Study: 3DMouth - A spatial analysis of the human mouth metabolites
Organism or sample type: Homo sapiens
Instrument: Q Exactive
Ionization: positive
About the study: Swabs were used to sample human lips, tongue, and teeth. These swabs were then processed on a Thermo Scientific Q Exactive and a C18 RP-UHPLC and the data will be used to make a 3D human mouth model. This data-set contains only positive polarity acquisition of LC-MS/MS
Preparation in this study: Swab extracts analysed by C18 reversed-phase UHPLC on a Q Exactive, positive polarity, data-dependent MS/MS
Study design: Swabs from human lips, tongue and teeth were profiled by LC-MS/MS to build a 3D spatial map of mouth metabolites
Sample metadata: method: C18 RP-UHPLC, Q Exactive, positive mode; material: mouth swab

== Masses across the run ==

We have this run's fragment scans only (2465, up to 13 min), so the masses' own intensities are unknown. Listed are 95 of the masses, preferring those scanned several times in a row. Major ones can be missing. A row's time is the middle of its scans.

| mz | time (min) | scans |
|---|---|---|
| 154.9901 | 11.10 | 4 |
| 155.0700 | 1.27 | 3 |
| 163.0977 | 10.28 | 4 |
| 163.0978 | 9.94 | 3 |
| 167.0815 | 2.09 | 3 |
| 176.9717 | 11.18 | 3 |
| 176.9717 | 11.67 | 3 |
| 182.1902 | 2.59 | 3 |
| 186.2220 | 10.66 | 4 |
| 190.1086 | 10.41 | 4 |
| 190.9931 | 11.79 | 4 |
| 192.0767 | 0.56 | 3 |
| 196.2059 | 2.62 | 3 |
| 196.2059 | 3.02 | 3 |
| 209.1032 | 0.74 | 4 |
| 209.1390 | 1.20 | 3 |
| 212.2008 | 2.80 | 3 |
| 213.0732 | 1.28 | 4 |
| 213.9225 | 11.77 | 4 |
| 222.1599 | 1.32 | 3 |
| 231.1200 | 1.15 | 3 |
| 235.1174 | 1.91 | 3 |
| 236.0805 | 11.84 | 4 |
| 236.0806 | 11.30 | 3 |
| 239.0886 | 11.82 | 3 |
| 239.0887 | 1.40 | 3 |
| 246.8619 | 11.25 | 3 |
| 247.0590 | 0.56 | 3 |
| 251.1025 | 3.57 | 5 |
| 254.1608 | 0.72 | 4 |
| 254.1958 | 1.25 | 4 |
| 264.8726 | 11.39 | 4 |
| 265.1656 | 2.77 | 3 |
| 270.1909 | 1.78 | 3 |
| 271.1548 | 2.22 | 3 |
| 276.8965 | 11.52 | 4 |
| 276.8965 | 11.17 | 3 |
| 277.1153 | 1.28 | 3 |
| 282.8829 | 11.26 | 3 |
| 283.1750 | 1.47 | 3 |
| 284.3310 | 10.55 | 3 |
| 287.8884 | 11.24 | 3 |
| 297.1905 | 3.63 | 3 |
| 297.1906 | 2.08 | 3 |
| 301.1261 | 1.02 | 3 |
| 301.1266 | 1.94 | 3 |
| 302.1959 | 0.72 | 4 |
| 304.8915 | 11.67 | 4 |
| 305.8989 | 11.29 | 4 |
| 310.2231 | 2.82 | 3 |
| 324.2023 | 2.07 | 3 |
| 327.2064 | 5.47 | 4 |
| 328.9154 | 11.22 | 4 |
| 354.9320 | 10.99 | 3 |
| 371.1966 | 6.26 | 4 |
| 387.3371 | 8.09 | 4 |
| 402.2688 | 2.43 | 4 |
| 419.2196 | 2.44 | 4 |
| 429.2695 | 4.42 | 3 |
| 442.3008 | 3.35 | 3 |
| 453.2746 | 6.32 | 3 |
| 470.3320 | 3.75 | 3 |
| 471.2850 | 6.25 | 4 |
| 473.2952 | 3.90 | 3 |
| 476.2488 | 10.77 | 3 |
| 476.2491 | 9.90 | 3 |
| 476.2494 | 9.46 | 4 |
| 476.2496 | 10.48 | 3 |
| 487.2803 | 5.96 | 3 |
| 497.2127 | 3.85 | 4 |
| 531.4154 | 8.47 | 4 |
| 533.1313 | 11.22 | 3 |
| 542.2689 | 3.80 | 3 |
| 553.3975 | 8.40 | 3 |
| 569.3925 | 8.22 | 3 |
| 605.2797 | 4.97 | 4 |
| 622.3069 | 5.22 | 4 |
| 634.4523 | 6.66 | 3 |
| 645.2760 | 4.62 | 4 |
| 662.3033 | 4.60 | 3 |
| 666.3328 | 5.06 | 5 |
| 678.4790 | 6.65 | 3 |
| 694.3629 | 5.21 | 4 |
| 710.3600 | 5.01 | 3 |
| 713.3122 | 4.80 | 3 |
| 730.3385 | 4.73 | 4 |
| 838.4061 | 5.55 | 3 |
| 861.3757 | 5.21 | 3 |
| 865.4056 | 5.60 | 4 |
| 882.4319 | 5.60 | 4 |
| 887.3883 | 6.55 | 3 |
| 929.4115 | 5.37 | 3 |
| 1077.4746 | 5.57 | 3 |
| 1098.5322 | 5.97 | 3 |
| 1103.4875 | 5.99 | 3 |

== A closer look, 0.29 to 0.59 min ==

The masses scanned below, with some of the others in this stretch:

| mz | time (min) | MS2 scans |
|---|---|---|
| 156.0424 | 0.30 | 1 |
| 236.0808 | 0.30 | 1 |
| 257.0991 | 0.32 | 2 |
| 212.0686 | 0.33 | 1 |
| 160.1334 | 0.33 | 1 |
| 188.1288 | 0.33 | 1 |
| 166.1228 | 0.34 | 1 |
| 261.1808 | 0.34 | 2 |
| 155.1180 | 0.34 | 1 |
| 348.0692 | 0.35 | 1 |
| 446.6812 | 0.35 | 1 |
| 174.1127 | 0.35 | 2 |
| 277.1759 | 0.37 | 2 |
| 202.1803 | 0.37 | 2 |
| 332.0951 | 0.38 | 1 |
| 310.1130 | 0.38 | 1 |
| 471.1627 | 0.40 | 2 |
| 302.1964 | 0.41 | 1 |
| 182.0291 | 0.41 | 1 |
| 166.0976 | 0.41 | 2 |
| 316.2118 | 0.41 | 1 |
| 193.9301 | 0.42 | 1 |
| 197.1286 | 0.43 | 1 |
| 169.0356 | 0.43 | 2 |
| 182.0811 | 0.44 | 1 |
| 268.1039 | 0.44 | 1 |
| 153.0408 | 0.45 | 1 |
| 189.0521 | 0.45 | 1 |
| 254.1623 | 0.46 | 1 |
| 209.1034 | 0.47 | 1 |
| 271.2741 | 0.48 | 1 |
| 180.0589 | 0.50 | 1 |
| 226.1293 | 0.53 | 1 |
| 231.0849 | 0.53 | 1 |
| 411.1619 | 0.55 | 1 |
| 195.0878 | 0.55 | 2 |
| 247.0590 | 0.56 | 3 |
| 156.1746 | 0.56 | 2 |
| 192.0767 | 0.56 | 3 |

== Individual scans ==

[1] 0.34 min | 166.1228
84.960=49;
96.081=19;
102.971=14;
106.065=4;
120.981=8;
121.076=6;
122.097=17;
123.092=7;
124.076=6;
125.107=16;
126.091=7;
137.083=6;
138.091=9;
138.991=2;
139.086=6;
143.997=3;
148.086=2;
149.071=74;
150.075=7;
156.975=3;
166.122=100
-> Ion formula C10H16NO+; adduct and structure open.

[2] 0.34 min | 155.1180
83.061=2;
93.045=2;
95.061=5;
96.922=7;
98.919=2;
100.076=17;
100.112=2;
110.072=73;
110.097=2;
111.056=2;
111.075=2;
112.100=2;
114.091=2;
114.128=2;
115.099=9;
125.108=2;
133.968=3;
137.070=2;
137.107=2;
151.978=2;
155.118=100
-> Ion formula probably C8H15N2O+.
Peaks:
155.118: C8H15N2O+ precursor
100.076: C5H10NO+ (loss of C3H5N)
95.061: C5H7N2+ (loss of C3H8O)

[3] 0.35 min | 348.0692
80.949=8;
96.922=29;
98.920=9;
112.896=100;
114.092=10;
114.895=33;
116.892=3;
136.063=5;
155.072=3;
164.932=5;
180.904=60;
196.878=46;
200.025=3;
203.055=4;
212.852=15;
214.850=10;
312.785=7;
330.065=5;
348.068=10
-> Ion formula probably C11H19KNO9+. This ion alone may not settle the call. Some main peaks are unassigned, so the spectrum may be mixed.

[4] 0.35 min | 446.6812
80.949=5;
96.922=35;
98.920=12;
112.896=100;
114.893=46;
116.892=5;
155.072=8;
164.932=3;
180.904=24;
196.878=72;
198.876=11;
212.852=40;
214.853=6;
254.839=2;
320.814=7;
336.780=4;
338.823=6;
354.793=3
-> Likely inorganic or metal-containing ion.

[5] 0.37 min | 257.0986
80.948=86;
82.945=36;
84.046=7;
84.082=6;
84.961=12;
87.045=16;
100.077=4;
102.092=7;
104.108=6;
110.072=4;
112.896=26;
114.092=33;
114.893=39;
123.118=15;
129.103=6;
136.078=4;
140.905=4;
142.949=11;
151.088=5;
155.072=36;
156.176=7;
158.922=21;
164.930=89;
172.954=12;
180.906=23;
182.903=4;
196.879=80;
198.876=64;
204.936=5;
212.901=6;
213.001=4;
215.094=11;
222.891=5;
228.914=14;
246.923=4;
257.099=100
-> By mass alone: 123.118 C9H15+, 104.108 C5H14NO+, 87.045 C4H7O2+, 84.082 C5H10N+, 84.046 C4H6NO+. No confident formula. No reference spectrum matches.

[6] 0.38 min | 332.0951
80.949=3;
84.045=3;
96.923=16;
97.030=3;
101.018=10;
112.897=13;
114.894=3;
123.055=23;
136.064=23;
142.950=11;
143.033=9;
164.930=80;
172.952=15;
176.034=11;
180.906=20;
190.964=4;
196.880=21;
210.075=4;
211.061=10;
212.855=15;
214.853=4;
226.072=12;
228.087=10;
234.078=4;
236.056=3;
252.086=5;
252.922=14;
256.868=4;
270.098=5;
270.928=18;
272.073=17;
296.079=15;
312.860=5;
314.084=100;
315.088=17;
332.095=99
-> [M+Na]+ of C11H19NO9; best candidate, uncertain: N-acetylneuraminate, CC(=O)NC1C(O)CC(O)(C(=O)O)OC1C(O)C(O)CO. Some main peaks are unassigned, so the spectrum may be mixed.

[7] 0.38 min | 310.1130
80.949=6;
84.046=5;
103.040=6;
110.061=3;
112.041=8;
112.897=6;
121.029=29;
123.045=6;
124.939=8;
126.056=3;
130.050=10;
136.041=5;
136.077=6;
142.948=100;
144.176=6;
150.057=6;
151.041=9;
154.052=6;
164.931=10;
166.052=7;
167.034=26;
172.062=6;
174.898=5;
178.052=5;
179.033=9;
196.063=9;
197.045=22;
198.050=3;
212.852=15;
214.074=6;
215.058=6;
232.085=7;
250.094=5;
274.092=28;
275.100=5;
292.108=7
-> Comes out with scan 6, and together they fit one molecule, C11H19NO9, as [M+Na]+ there and [M+H]+ here. The ion is then C11H20NO9+.

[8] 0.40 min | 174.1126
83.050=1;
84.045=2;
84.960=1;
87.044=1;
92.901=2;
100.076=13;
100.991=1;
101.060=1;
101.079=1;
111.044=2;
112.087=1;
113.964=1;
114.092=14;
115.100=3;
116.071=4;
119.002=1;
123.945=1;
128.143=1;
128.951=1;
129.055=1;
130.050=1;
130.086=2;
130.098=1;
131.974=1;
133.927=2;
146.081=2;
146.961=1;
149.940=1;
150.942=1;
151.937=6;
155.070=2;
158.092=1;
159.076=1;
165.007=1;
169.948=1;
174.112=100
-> Likely formula C8H15NO3 ([M+H]+, ion C8H16NO3+).
Peaks:
174.112: C8H16NO3+ precursor
146.081: C6H12NO3+ (loss of C2H4)
130.086: C6H12NO2+ (loss of C2H4O)
130.050: C5H8NO3+ (loss of C3H8)
129.055: C6H9O3+ (loss of C2H7N)
116.071: C5H10NO2+ (loss of C3H6O)
114.092: C6H12NO+ (loss of C2H4O2)
111.044: C6H7O2+
101.060: C5H9O2+ (loss of C3H7NO)
100.076: C5H10NO+ (loss of C3H6O2)
87.044: C4H7O2+ (loss of C4H9NO)
84.045: C4H6NO+ (loss of C4H10O2)
83.050: C5H7O+ (loss of C3H9NO2)

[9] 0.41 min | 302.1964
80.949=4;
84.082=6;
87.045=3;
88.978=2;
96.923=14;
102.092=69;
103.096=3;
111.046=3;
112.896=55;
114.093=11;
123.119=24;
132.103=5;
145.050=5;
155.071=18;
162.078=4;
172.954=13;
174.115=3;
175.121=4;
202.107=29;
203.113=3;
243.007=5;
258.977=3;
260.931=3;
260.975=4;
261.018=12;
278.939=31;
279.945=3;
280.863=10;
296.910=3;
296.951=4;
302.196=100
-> Likely formula C15H27NO5 ([M+H]+, ion C15H28NO5+). This scan alone may not settle the call.
Peaks:
302.196: C15H28NO5+ precursor
202.107: C9H16NO4+
174.115: C8H16NO3+
162.078: C6H12NO4+
145.050: C6H9O4+
132.103: C6H14NO2+
123.119: C9H15+
114.093: C6H12NO+
111.046: C6H7O2+
102.092: C5H12NO+
87.045: C4H7O2+
84.082: C5H10N+

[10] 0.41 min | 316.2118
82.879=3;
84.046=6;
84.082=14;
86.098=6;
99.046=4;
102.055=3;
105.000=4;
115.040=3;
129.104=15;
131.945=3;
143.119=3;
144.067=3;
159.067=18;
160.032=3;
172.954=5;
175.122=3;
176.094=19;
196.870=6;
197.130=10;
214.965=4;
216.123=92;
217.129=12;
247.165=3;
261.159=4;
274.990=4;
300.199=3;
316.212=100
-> Likely formula C16H29NO5 ([M+H]+, ion C16H30NO5+).
Peaks:
316.212: C16H30NO5+ precursor
216.123: C10H18NO4+
176.094: C7H14NO4+
159.067: C7H11O4+
99.046: C5H7O2+
86.098: C5H12N+
84.082: C5H10N+
84.046: C4H6NO+
Ranked candidates for C16H29NO5 [M+H]+:
C=C(CC(=O)OC)OOCCN1C(C)(C)CC(O)CC1(C)C (0.07)
COC(=O)CCC(=O)OCCN1C(C)(C)CC(O)CC1(C)C (0.05)
not listed (0.88)

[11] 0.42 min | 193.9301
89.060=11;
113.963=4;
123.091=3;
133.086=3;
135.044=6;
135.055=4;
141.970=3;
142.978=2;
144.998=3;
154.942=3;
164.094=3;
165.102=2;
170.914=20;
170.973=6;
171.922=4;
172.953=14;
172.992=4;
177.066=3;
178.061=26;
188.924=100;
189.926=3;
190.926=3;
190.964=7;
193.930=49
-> Reads as iron adduct ion (FeC3H5NO3Cl+).

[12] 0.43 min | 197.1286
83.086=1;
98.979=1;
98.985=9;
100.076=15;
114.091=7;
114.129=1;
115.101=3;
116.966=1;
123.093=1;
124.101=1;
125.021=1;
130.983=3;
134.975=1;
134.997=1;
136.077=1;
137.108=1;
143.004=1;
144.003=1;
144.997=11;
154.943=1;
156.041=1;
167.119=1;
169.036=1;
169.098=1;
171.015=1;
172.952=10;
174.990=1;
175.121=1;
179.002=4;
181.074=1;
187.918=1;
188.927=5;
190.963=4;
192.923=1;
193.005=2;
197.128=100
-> Ion formula probably C10H17N2O2+.

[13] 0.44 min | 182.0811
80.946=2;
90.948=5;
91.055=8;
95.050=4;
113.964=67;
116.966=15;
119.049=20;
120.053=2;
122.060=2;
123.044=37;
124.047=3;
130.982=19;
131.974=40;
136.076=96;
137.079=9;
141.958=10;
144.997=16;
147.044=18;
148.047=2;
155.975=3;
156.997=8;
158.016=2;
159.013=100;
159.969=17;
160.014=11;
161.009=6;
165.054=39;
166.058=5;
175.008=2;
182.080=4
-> Ion formula C9H12NO3+; adduct and structure open. Some main peaks are unassigned, so the spectrum may be mixed.

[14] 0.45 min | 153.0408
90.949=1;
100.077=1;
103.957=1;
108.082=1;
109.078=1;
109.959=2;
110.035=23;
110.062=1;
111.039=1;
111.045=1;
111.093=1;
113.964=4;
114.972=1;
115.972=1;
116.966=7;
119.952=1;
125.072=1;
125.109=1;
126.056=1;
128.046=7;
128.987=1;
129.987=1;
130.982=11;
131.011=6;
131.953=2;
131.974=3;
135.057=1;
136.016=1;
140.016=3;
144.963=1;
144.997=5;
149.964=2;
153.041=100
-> Ion formula probably C5H5N4O2+.

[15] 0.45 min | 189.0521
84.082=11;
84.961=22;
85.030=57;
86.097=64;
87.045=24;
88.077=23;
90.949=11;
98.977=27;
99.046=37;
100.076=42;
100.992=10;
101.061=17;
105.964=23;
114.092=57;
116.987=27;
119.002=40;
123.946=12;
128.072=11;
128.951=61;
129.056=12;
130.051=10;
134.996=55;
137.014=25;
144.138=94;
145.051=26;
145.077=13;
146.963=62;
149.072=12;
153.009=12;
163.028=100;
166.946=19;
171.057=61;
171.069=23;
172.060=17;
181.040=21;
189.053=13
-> By mass alone: 87.045 C4H7O2+, 85.030 C4H5O2+. No confident formula. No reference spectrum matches.

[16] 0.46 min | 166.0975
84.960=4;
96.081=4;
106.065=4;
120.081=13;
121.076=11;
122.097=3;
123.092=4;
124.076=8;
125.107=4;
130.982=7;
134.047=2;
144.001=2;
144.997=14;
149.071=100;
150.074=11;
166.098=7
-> Likely formula C8H11N3O ([M+H]+, ion C8H12N3O+).
Peaks:
166.098: C8H12N3O+ precursor
149.071: C8H9N2O+ (loss of NH3)
124.076: C7H10NO+ (loss of CH2N2)
121.076: C7H9N2+ (loss of CH3NO)
96.081: C6H10N+ (loss of C2H2N2O)
Ranked candidates for C8H11N3O [M+H]+:
(3-amino-4-methylphenyl)urea, Cc1ccc(NC(N)=O)cc1N (0.25)
(5-amino-2-methylphenyl)urea, Cc1ccc(N)cc1NC(N)=O (0.11)
(3-amino-2-methylphenyl)urea, Cc1c(N)cccc1NC(N)=O (0.03)
not listed (0.61)

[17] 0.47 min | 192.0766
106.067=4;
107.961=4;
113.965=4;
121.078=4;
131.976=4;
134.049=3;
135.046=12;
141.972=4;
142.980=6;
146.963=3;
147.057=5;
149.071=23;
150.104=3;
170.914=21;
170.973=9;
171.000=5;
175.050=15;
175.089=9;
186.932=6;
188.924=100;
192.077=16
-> Ion formula probably C9H10N3O2+. Some main peaks are unassigned, so the spectrum may be mixed.

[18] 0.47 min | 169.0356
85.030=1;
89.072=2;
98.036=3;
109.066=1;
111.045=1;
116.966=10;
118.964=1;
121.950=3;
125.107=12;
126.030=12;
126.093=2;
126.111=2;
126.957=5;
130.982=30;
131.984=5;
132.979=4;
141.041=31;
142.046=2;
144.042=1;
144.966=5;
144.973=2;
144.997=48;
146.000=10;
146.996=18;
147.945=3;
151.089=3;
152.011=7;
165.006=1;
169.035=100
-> Ion formula C5H5N4O3+; adduct and structure open.

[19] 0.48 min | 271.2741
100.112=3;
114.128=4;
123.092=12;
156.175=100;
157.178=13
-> Likely formula C16H34N2O ([M+H]+, ion C16H35N2O+). Likely class: Carboxylic acids and derivatives.
Peaks:
156.175: C10H22N+
114.128: C7H16N+

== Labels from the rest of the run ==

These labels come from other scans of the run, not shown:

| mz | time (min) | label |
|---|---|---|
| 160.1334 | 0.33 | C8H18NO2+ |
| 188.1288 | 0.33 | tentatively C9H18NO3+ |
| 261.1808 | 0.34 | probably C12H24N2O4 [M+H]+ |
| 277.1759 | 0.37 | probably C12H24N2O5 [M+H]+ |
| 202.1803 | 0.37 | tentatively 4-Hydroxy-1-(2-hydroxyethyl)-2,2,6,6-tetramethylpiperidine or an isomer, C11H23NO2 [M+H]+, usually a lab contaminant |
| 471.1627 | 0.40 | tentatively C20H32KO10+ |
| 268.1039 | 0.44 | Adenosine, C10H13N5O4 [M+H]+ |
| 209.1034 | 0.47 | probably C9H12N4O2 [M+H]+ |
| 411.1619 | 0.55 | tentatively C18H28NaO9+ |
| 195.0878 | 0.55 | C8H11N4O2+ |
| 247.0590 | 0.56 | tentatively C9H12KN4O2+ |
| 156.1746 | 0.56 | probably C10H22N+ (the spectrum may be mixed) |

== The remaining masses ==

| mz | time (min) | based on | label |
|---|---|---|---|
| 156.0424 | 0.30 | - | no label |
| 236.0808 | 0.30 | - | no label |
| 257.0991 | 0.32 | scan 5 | no label |
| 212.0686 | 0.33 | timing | probably [M+K]+ of the molecule that gives 174.1127 (C8H15NO3) |
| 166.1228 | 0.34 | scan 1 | probably C10H16NO+ |
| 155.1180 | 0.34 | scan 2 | tentatively C8H15N2O+ |
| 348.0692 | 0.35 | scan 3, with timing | probably [M+K]+ of the molecule that gives 332.0951 (tentatively N-acetylneuraminate) |
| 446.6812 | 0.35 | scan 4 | probably an inorganic or metal-containing ion |
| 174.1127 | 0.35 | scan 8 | probably C8H15NO3 [M+H]+ |
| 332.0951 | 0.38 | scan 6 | tentatively N-acetylneuraminate, C11H19NO9 [M+Na]+ (the spectrum may be mixed) |
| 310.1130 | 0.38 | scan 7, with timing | probably [M+H]+ of the molecule that gives 332.0951 (tentatively N-acetylneuraminate) |
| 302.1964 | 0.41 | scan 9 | probably C15H27NO5 [M+H]+ |
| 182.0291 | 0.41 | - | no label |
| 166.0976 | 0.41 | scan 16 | probably C8H11N3O [M+H]+ |
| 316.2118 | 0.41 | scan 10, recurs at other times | probably C16H29NO5 [M+H]+ (perhaps background, or a peak's tail) |
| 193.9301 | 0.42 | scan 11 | probably an iron adduct ion |
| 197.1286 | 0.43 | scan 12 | tentatively C10H17N2O2+ |
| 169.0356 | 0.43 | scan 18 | probably C5H5N4O3+ |
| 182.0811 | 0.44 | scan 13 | probably C9H12NO3+ (the spectrum may be mixed) |
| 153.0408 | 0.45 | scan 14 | tentatively C5H5N4O2+ |
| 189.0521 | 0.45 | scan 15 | no label |
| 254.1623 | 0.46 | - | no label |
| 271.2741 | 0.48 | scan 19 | probably C16H34N2O [M+H]+ |
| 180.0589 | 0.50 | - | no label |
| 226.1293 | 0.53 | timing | probably [M+NH4]+ of the molecule that gives 209.1034 (C9H12N4O2) |
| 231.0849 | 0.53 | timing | probably [M+Na]+ of the molecule that gives 209.1034 (C9H12N4O2) |
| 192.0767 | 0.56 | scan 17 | tentatively C9H10N3O2+ (the spectrum may be mixed) |

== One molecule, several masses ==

- At 0.35 min, 2 masses probably come from one molecule, C8H15NO3: 174.1127 [M+H]+ and 212.0686 [M+K]+.
- At 0.38 min, 3 masses probably come from one molecule, tentatively N-acetylneuraminate (C11H19NO9): 332.0951 [M+Na]+, 310.1130 [M+H]+ and 348.0692 [M+K]+.
- At 0.47 min, 3 masses probably come from one molecule, C9H12N4O2: 209.1034 [M+H]+, 231.0849 [M+Na]+ and 226.1293 [M+NH4]+.